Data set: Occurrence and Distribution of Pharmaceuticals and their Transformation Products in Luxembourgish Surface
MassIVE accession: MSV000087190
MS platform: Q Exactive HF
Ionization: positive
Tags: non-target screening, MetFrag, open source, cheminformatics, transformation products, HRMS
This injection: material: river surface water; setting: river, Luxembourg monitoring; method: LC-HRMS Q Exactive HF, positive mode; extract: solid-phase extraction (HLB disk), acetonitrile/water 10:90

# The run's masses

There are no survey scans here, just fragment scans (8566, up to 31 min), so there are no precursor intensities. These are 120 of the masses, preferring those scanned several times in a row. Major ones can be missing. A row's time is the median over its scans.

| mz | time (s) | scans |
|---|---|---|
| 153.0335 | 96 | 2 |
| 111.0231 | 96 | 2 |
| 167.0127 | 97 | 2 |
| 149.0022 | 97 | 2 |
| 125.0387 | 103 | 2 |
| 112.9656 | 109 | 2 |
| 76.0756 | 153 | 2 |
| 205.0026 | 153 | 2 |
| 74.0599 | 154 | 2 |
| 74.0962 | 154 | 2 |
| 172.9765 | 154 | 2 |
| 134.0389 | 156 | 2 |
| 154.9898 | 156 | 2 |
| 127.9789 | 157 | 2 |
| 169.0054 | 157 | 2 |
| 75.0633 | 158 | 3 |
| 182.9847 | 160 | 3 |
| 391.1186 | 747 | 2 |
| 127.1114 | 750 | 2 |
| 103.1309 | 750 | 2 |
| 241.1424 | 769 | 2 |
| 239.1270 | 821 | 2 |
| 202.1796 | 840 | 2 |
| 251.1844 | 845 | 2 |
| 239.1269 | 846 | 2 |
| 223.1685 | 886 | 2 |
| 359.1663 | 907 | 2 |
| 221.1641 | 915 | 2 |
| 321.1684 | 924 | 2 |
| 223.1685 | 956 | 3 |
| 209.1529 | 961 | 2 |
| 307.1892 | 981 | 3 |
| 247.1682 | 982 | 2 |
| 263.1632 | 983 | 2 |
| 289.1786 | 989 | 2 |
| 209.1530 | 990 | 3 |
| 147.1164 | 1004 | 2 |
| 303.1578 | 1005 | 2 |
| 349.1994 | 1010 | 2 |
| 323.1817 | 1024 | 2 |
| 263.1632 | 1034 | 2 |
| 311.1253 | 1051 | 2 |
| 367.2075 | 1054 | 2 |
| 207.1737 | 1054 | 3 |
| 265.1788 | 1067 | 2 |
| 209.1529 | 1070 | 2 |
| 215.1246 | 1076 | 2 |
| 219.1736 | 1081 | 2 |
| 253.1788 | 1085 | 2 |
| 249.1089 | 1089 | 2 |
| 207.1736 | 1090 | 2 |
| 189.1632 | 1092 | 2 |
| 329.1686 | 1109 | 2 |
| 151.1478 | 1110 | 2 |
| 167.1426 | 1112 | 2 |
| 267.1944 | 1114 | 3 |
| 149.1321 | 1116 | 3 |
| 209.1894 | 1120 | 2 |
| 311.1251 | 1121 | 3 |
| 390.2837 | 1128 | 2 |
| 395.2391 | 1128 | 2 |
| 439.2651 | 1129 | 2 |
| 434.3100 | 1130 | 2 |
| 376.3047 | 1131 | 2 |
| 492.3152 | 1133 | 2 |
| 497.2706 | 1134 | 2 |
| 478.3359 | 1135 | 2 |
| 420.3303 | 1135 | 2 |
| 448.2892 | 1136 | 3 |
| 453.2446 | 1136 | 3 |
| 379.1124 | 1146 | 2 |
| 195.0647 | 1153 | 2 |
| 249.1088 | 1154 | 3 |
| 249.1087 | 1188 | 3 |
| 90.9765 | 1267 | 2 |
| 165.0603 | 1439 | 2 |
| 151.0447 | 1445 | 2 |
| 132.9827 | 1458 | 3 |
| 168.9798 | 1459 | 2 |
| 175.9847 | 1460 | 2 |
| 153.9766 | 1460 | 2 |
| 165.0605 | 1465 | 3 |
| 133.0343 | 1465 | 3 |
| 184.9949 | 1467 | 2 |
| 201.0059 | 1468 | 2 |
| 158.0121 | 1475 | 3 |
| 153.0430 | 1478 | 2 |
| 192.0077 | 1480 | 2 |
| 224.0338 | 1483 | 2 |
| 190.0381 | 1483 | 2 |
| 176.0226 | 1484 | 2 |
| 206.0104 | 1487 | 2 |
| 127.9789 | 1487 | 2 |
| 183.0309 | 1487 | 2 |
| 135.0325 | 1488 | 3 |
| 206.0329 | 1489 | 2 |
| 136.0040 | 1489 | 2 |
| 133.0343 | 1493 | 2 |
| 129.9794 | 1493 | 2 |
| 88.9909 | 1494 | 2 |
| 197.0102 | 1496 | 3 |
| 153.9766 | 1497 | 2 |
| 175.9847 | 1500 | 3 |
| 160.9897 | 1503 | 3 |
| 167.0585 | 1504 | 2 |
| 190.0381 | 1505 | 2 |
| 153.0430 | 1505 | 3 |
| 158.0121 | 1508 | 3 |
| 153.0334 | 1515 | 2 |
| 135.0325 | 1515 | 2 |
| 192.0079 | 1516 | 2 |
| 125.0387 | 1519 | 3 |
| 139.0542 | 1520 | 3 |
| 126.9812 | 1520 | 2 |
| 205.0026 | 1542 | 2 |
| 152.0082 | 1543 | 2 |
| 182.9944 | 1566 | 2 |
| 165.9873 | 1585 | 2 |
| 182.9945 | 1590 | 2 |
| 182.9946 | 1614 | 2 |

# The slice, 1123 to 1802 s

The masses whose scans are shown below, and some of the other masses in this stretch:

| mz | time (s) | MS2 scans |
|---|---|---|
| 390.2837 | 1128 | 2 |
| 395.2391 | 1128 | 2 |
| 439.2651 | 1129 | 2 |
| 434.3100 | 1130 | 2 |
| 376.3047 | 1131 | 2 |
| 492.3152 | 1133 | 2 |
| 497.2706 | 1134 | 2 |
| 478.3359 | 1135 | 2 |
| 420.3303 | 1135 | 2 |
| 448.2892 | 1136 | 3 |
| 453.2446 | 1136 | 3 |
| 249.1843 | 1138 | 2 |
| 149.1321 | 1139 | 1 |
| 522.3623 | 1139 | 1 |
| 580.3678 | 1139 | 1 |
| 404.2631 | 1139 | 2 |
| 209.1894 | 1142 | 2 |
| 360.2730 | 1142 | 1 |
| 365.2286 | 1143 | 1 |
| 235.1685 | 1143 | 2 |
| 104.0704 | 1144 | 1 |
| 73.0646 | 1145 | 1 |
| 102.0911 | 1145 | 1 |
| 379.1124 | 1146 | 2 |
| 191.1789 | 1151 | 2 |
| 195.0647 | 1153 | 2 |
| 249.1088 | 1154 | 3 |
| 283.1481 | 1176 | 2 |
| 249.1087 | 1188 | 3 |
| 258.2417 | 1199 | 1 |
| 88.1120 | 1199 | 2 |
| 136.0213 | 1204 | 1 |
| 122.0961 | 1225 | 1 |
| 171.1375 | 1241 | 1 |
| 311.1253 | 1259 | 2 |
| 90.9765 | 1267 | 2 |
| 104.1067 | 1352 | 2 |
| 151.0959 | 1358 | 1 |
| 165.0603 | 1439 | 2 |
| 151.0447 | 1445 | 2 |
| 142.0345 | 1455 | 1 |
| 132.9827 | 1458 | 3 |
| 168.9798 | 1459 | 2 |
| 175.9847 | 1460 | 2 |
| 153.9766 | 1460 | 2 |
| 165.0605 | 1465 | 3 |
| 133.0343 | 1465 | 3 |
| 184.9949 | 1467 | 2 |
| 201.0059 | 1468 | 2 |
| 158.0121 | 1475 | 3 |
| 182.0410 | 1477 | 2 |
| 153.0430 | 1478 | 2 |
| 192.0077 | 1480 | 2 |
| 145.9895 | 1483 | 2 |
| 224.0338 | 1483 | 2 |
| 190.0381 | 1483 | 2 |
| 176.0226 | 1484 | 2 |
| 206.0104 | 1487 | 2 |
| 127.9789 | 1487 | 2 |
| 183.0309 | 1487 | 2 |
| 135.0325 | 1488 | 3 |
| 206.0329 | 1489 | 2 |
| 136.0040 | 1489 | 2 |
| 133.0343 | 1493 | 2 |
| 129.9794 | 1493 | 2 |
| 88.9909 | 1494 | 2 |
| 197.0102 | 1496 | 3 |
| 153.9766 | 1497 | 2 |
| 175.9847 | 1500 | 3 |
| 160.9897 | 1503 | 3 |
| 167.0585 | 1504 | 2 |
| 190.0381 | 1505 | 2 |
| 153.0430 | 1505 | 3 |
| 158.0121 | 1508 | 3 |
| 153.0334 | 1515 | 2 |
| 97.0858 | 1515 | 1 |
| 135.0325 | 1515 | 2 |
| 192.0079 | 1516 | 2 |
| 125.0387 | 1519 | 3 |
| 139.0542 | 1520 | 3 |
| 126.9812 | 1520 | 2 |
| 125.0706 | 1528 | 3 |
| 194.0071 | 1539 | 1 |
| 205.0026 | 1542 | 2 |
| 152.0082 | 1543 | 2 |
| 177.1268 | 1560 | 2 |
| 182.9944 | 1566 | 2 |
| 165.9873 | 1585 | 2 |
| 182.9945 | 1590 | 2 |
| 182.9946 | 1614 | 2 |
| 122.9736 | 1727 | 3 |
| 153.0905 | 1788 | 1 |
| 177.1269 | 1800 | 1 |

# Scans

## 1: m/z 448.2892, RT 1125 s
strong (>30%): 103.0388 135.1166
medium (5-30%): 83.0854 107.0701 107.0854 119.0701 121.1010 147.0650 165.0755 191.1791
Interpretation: C22H42NO8+; most likely C22H38O8 as [M+NH4]+. No structure assigned.
Assigned peaks: 83.0854 C6H11+ | 103.0388 C4H7O3+ | 107.0701 C4H11O3+ | 107.0854 C8H11+ | 119.0701 C5H11O3+ | 121.1010 C9H13+ | 135.1166 C10H15+ | 147.0650 C6H11O4+ | 165.0755 C6H13O5+ | 191.1791 C14H23+

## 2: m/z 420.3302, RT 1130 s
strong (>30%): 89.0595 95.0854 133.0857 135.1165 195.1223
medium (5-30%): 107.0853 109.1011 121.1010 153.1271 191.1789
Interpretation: C22H46NO6+; most likely C22H42O6 as [M+NH4]+. No structure assigned.
Assigned peaks: 95.0854 C7H11+ | 107.0853 C8H11+ | 109.1011 C8H13+ | 121.1010 C9H13+ | 135.1165 C10H15+ | 153.1271 C10H17O+ | 191.1789 C14H23+ | 195.1223 C8H19O5+

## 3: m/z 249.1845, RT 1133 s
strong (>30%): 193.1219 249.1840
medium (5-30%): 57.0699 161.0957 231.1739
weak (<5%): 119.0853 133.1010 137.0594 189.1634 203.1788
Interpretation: C16H25O2+; most likely C16H24O2 as [M+H]+. No structure assigned.
Assigned peaks: 57.0699 C4H9+ | 119.0853 C9H11+ | 133.1010 C10H13+ | 137.0594 C8H9O2+ | 161.0957 C11H13O+ | 189.1634 C14H21+ | 193.1219 C12H17O2+ | 203.1788 C15H23+ | 231.1739 C16H23O+ | 249.1840 C16H25O2+ precursor

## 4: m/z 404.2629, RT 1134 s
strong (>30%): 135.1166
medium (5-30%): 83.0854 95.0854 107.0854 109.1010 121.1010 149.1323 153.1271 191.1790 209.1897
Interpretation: C20H38NO7+; most likely C20H34O7 as [M+NH4]+. No structure assigned.
Assigned peaks: 83.0854 C6H11+ | 95.0854 C7H11+ | 107.0854 C8H11+ | 109.1010 C8H13+ | 121.1010 C9H13+ | 135.1166 C10H15+ | 149.1323 C11H17+ | 153.1271 C10H17O+ | 191.1790 C14H23+ | 209.1897 C14H25O+

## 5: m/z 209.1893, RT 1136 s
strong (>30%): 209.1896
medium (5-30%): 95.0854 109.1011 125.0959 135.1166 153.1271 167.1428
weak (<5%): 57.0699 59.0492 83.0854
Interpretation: Composition C14H25O+; not identified further.
Assigned peaks: 57.0699 C4H9+ | 59.0492 C3H7O+ | 83.0854 C6H11+ | 95.0854 C7H11+ | 109.1011 C8H13+ | 125.0959 C8H13O+ | 135.1166 C10H15+ | 153.1271 C10H17O+ | 167.1428 C11H19O+ | 209.1896 C14H25O+ precursor

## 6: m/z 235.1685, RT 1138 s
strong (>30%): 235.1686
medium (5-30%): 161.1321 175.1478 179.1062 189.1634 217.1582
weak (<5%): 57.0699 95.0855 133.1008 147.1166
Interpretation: Tentative: Valerenic acid (C15H22O2, [M+H]+), CC(=CC1CCC(C)C2CCC(C)=C12)C(=O)O, or a close isomer. Class: Prenol lipids.
Assigned peaks: 95.0855 C7H11+ | 133.1008 C10H13+ | 147.1166 C11H15+ | 161.1321 C12H17+ | 179.1062 C11H15O2+ | 189.1634 C14H21+ | 217.1582 C15H21O+ | 235.1686 C15H23O2+ precursor

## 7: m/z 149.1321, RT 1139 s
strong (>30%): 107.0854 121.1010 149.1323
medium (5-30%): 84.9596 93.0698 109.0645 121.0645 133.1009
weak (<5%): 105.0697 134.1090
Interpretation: Composition C11H17+; not identified further.
Assigned peaks: 93.0698 C7H9+ | 105.0697 C8H9+ | 107.0854 C8H11+ | 121.1010 C9H13+ | 133.1009 C10H13+ | 134.1090 C10H14+• | 149.1323 C11H17+ precursor

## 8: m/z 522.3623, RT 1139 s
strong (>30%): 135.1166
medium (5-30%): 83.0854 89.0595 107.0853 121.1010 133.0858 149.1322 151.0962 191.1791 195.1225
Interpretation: C26H52NO9+; most likely C26H48O9 as [M+NH4]+. No structure assigned.
Assigned peaks: 83.0854 C6H11+ | 89.0595 C4H9O2+ | 107.0853 C8H11+ | 121.1010 C9H13+ | 133.0858 C6H13O3+ | 135.1166 C10H15+ | 149.1322 C11H17+ | 151.0962 C6H15O4+ | 191.1791 C14H23+ | 195.1225 C8H19O5+

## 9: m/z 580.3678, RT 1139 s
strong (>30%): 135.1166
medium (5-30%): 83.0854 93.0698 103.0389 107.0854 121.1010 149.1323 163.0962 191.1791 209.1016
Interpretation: C28H54NO11+; most likely C28H50O11 as [M+NH4]+. No structure assigned. Likely class: Carboxylic acids and derivatives.
Assigned peaks: 83.0854 C6H11+ | 93.0698 C7H9+ | 103.0389 C4H7O3+ | 107.0854 C8H11+ | 121.1010 C9H13+ | 135.1166 C10H15+ | 149.1323 C11H17+ | 163.0962 C7H15O4+ | 191.1791 C14H23+ | 209.1016 C8H17O6+

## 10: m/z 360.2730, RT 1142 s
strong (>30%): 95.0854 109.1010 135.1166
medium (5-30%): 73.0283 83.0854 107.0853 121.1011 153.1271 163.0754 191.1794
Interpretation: C19H38NO5+; most likely C19H34O5 as [M+NH4]+. No structure assigned.
Assigned peaks: 73.0283 C3H5O2+ | 83.0854 C6H11+ | 95.0854 C7H11+ | 107.0853 C8H11+ | 109.1010 C8H13+ | 121.1011 C9H13+ | 135.1166 C10H15+ | 153.1271 C10H17O+ | 163.0754 C10H11O2+ | 191.1794 C14H23+

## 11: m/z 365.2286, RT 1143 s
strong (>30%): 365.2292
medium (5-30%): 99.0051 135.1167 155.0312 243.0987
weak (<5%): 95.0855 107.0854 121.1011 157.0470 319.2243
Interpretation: Comes out with scan 10, and the two masses fit one molecule, C19H34O5, as [M+NH4]+ there and [M+Na]+ here. So this ion is probably C19H34NaO5+.
Assigned peaks: 95.0855 C7H11+ | 99.0051 C2H4NaO3+ | 107.0854 C8H11+ | 121.1011 C9H13+ | 135.1167 C10H15+ | 155.0312 C5H8NaO4+ | 157.0470 C5H10NaO4+ | 319.2243 C18H32NaO3+ | 365.2292 C19H34NaO5+ precursor

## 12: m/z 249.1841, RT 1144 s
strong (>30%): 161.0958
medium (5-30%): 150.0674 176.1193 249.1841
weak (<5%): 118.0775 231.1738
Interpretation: Ion formula probably C16H25O2+.
Assigned peaks: 161.0958 C11H13O+ | 231.1738 C16H23O+ | 249.1841 C16H25O2+ precursor

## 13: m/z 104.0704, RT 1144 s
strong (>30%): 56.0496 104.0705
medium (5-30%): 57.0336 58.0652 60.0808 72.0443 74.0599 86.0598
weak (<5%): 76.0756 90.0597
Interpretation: Composition C4H10NO2+; not identified further.
Assigned peaks: 56.0496 C3H6N+ | 57.0336 C3H5O+ | 58.0652 C3H8N+ | 60.0808 C3H10N+ | 72.0443 C3H6NO+ | 74.0599 C3H8NO+ | 86.0598 C4H8NO+ | 104.0705 C4H10NO2+ precursor

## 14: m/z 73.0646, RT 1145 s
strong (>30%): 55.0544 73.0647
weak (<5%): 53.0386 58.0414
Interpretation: C4H9O+; most likely C4H8O as [M+H]+. No structure assigned. Likely class: Organooxygen compounds.
Possible structures for C4H8O [M+H]+ (probability): Butanone, CCC(C)=O: 47% | 2-methylpropanal, CC(C)C=O: 11% | other: 42%
Assigned peaks: 55.0544 C4H7+ | 73.0647 C4H9O+ precursor

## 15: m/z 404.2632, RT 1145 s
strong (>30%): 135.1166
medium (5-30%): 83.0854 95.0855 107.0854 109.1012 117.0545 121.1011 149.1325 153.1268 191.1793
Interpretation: C20H38NO7+; most likely C20H34O7 as [M+NH4]+. No structure assigned.
Assigned peaks: 83.0854 C6H11+ | 95.0855 C7H11+ | 107.0854 C8H11+ | 109.1012 C8H13+ | 117.0545 C5H9O3+ | 121.1011 C9H13+ | 135.1166 C10H15+ | 149.1325 C11H17+ | 153.1268 C10H17O+ | 191.1793 C14H23+

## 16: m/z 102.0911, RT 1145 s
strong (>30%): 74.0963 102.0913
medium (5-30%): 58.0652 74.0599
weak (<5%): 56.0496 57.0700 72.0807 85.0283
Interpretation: Composition C5H12NO+; not identified further.
Assigned peaks: 56.0496 C3H6N+ | 57.0700 C4H9+ | 58.0652 C3H8N+ | 72.0807 C4H10N+ | 74.0599 C3H8NO+ | 74.0963 C4H12N+ | 102.0913 C5H12NO+ precursor

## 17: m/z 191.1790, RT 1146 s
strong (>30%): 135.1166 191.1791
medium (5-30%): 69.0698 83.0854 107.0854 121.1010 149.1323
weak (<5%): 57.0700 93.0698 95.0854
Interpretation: Composition C14H23+; not identified further.
Assigned peaks: 69.0698 C5H9+ | 83.0854 C6H11+ | 93.0698 C7H9+ | 95.0854 C7H11+ | 107.0854 C8H11+ | 121.1010 C9H13+ | 135.1166 C10H15+ | 149.1323 C11H17+ | 191.1791 C14H23+ precursor

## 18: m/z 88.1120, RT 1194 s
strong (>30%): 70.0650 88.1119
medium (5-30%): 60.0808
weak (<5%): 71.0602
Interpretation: Composition C5H14N+; not identified further.

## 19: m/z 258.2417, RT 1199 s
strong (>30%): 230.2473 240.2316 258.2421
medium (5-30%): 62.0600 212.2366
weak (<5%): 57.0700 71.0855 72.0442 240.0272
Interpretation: C15H32NO2+; most likely C15H31NO2 as [M+H]+. No structure assigned.
Assigned peaks: 57.0700 C4H9+ | 62.0600 C2H8NO+ | 72.0442 C3H6NO+ | 212.2366 C14H30N+ | 230.2473 C14H32NO+ | 240.2316 C15H30NO+ | 258.2421 C15H32NO2+ precursor

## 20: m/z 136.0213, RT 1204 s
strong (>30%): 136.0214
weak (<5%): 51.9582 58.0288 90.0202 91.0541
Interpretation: Ion formula probably C7H6NS+.

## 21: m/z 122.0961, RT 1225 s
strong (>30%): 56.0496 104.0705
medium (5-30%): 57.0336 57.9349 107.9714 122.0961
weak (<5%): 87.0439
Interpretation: Composition C8H12N+; not identified further.

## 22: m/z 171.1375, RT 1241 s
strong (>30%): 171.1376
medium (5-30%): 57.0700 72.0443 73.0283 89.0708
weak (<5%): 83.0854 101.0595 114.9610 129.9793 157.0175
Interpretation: C10H19O2+; most likely C10H18O2 as [M+H]+. No structure assigned.

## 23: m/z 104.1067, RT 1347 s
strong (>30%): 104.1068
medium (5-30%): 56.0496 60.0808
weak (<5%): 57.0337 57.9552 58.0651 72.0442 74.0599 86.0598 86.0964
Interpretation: Composition C5H14NO+; not identified further. Likely class: Organonitrogen compounds.
Assigned peaks: 56.0496 C3H6N+ | 58.0651 C3H8N+ | 60.0808 C3H10N+ | 74.0599 C3H8NO+ | 86.0964 C5H12N+ | 104.1068 C5H14NO+ precursor

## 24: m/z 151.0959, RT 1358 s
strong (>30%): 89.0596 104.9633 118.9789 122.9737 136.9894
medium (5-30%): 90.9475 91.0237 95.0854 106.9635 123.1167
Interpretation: C6H15O4+; most likely C6H14O4 as [M+H]+. No structure assigned. Much of the strong signal is not assigned to this ion.

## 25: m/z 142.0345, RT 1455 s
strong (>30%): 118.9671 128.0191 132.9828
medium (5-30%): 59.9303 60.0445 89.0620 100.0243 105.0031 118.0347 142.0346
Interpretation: Losses from the precursor: C2H2O to 100.0243. Formula: undetermined. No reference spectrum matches.

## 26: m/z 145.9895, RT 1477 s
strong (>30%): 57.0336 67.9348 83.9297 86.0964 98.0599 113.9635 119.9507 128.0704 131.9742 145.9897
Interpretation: Probably not a sample metabolite as such: iron adduct ion, FeC3H8NO2+.

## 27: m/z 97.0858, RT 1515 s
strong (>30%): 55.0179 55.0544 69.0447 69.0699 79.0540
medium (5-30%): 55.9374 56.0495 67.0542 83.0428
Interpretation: Formula: undetermined. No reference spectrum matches.

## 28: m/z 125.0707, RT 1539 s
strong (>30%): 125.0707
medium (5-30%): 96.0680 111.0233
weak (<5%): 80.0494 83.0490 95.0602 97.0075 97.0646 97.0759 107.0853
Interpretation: Ion formula probably C6H9N2O+.

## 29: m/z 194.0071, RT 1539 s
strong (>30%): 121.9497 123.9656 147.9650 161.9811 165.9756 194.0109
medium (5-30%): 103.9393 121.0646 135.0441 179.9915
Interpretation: Reads as inorganic or metal-containing ion.

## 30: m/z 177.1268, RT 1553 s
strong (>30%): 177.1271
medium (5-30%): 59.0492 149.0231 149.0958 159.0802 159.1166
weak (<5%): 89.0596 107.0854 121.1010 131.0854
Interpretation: Composition C12H17O+; not identified further.
Assigned peaks: 59.0492 C3H7O+ | 107.0854 C8H11+ | 121.1010 C9H13+ | 131.0854 C10H11+ | 149.0958 C10H13O+ | 159.1166 C12H15+ | 177.1271 C12H17O+ precursor

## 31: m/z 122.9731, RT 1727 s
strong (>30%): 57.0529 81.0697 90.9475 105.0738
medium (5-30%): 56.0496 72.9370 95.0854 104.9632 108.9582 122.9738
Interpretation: Losses from the precursor: H2O to 104.9632, CH4O to 90.9475. Formula: undetermined. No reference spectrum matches.

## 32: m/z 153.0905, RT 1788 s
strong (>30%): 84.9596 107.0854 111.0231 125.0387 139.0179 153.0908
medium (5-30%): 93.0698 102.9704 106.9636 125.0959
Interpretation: Composition C9H13O2+; not identified further.

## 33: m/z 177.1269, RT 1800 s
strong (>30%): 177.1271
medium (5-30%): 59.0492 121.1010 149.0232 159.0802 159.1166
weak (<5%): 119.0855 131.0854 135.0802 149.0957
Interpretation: Composition C12H17O+; not identified further.
Assigned peaks: 59.0492 C3H7O+ | 119.0855 C9H11+ | 121.1010 C9H13+ | 131.0854 C10H11+ | 135.0802 C9H11O+ | 149.0957 C10H13O+ | 159.1166 C12H15+ | 177.1271 C12H17O+ precursor

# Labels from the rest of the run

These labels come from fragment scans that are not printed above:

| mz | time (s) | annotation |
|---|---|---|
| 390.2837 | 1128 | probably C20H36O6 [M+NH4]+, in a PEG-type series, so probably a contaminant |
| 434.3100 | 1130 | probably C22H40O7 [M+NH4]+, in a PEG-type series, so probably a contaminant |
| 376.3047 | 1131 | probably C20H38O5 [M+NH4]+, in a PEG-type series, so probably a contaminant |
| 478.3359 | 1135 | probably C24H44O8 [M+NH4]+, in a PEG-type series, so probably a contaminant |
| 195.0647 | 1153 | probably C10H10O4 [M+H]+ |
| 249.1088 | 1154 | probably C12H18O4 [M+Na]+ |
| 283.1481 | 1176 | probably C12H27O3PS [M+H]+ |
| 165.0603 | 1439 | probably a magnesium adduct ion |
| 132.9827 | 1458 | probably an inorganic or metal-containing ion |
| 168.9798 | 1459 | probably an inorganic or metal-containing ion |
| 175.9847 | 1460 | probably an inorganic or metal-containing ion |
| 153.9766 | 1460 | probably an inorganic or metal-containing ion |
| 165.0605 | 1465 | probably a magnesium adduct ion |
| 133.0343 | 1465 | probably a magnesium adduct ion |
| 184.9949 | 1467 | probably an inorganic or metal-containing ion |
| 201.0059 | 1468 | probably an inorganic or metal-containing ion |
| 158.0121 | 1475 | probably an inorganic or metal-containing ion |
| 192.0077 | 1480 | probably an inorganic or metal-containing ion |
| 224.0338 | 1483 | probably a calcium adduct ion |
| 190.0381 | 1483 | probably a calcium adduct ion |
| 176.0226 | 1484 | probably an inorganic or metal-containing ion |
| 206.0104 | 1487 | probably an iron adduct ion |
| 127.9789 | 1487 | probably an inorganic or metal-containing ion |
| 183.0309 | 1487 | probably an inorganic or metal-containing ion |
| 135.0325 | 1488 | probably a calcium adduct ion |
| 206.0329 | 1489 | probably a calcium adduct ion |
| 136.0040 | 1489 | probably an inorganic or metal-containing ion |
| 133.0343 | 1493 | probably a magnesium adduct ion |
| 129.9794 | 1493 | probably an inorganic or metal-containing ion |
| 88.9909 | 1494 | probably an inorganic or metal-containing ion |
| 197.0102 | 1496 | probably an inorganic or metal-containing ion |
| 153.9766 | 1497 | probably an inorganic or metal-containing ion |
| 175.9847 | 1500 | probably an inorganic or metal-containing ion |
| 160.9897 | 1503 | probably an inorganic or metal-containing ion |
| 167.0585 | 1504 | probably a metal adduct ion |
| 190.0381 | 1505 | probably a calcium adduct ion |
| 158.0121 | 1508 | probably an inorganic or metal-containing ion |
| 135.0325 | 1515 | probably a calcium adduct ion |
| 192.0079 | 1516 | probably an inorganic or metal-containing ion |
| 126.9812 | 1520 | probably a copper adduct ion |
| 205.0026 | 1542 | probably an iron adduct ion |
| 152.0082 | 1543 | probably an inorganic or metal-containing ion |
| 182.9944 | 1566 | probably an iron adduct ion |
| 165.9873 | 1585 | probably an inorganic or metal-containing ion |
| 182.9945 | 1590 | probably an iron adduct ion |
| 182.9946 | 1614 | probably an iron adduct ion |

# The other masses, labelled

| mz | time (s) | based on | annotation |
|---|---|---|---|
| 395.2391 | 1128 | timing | probably [M+Na]+ of the molecule that gives 390.2837 (C20H36O6), in a PEG-type series, so probably a contaminant |
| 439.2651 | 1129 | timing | probably [M+Na]+ of the molecule that gives 434.3100 (C22H40O7), in a PEG-type series, so probably a contaminant |
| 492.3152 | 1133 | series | probably an ethoxylated polymer, in a series with steps of C2H4O |
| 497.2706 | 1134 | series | probably an ethoxylated polymer, in a series with steps of C2H4O |
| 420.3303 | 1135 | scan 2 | probably C22H42O6 [M+NH4]+, in a PEG-type series, so probably a contaminant |
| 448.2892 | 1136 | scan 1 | probably C22H38O8 [M+NH4]+, in a PEG-type series, so probably a contaminant |
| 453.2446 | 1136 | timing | probably [M+Na]+ of the molecule that gives 448.2892 (C22H38O8), in a PEG-type series, so probably a contaminant |
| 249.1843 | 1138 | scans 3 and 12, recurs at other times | probably C16H24O2 [M+H]+ (perhaps background, or a peak's tail) |
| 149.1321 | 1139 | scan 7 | C11H17+ |
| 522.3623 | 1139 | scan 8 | probably C26H48O9 [M+NH4]+, in a PEG-type series, so probably a contaminant |
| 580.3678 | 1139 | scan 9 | probably C28H50O11 [M+NH4]+, in a PEG-type series, so probably a contaminant |
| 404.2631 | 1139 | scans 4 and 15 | probably C20H34O7 [M+NH4]+, in a PEG-type series, so probably a contaminant |
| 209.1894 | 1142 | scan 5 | C14H25O+ |
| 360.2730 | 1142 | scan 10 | probably C19H34O5 [M+NH4]+ |
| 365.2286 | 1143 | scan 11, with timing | probably [M+Na]+ of the molecule that gives 360.2730 (C19H34O5) |
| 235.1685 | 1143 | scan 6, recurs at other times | tentatively Valerenic acid or an isomer, C15H22O2 [M+H]+ (perhaps background, or a peak's tail) |
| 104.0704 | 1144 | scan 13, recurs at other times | C4H10NO2+ (perhaps background, or a peak's tail) |
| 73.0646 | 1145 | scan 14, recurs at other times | probably C4H8O [M+H]+ (perhaps background, or a peak's tail) |
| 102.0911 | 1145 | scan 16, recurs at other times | C5H12NO+ (perhaps background, or a peak's tail) |
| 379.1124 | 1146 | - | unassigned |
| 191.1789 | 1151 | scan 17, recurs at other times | C14H23+ (perhaps background, or a peak's tail) |
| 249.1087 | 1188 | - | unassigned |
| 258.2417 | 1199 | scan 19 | probably C15H31NO2 [M+H]+ |
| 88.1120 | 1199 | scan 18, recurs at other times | probably C5H14N+ (perhaps background, or a peak's tail) |
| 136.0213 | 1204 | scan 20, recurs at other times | tentatively C7H6NS+ (perhaps background, or a peak's tail) |
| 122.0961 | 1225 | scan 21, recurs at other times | probably C8H12N+ (perhaps background, or a peak's tail) |
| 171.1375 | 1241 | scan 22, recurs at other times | probably C10H18O2 [M+H]+ (perhaps background, or a peak's tail) |
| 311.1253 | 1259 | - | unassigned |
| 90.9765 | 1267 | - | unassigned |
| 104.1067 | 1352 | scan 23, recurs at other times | C5H14NO+ (perhaps background, or a peak's tail) |
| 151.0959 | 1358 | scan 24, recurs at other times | probably C6H14O4 [M+H]+ (the spectrum may be mixed) (perhaps background, or a peak's tail) |
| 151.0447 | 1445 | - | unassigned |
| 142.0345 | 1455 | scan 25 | unassigned |
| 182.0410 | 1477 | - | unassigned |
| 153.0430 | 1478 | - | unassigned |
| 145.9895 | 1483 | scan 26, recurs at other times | probably an iron adduct ion (perhaps background, or a peak's tail) |
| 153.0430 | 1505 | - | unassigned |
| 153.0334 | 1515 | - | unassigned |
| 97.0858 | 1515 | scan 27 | unassigned |
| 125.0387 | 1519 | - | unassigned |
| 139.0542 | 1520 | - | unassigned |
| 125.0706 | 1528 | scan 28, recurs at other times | tentatively C6H9N2O+ (perhaps background, or a peak's tail) |
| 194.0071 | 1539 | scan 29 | probably an inorganic or metal-containing ion |
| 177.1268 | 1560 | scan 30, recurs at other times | C12H17O+ (perhaps background, or a peak's tail) |
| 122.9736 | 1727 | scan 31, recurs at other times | unassigned (perhaps background, or a peak's tail) |
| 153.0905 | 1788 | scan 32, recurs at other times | probably C9H13O2+ (perhaps background, or a peak's tail) |
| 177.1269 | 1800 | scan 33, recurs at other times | C12H17O+ (perhaps background, or a peak's tail) |

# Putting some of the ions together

- At 1128 s, 2 masses probably come from one molecule, C20H36O6, in a PEG-type series, so probably a contaminant: 390.2837 [M+NH4]+ and 395.2391 [M+Na]+.
- At 1130 s, 2 masses probably come from one molecule, C22H40O7, in a PEG-type series, so probably a contaminant: 434.3100 [M+NH4]+ and 439.2651 [M+Na]+.
- At 1136 s, 2 masses probably come from one molecule, C22H38O8, in a PEG-type series, so probably a contaminant: 448.2892 [M+NH4]+ and 453.2446 [M+Na]+.
- At 1142 s, 2 masses probably come from one molecule, C19H34O5: 360.2730 [M+NH4]+ and 365.2286 [M+Na]+.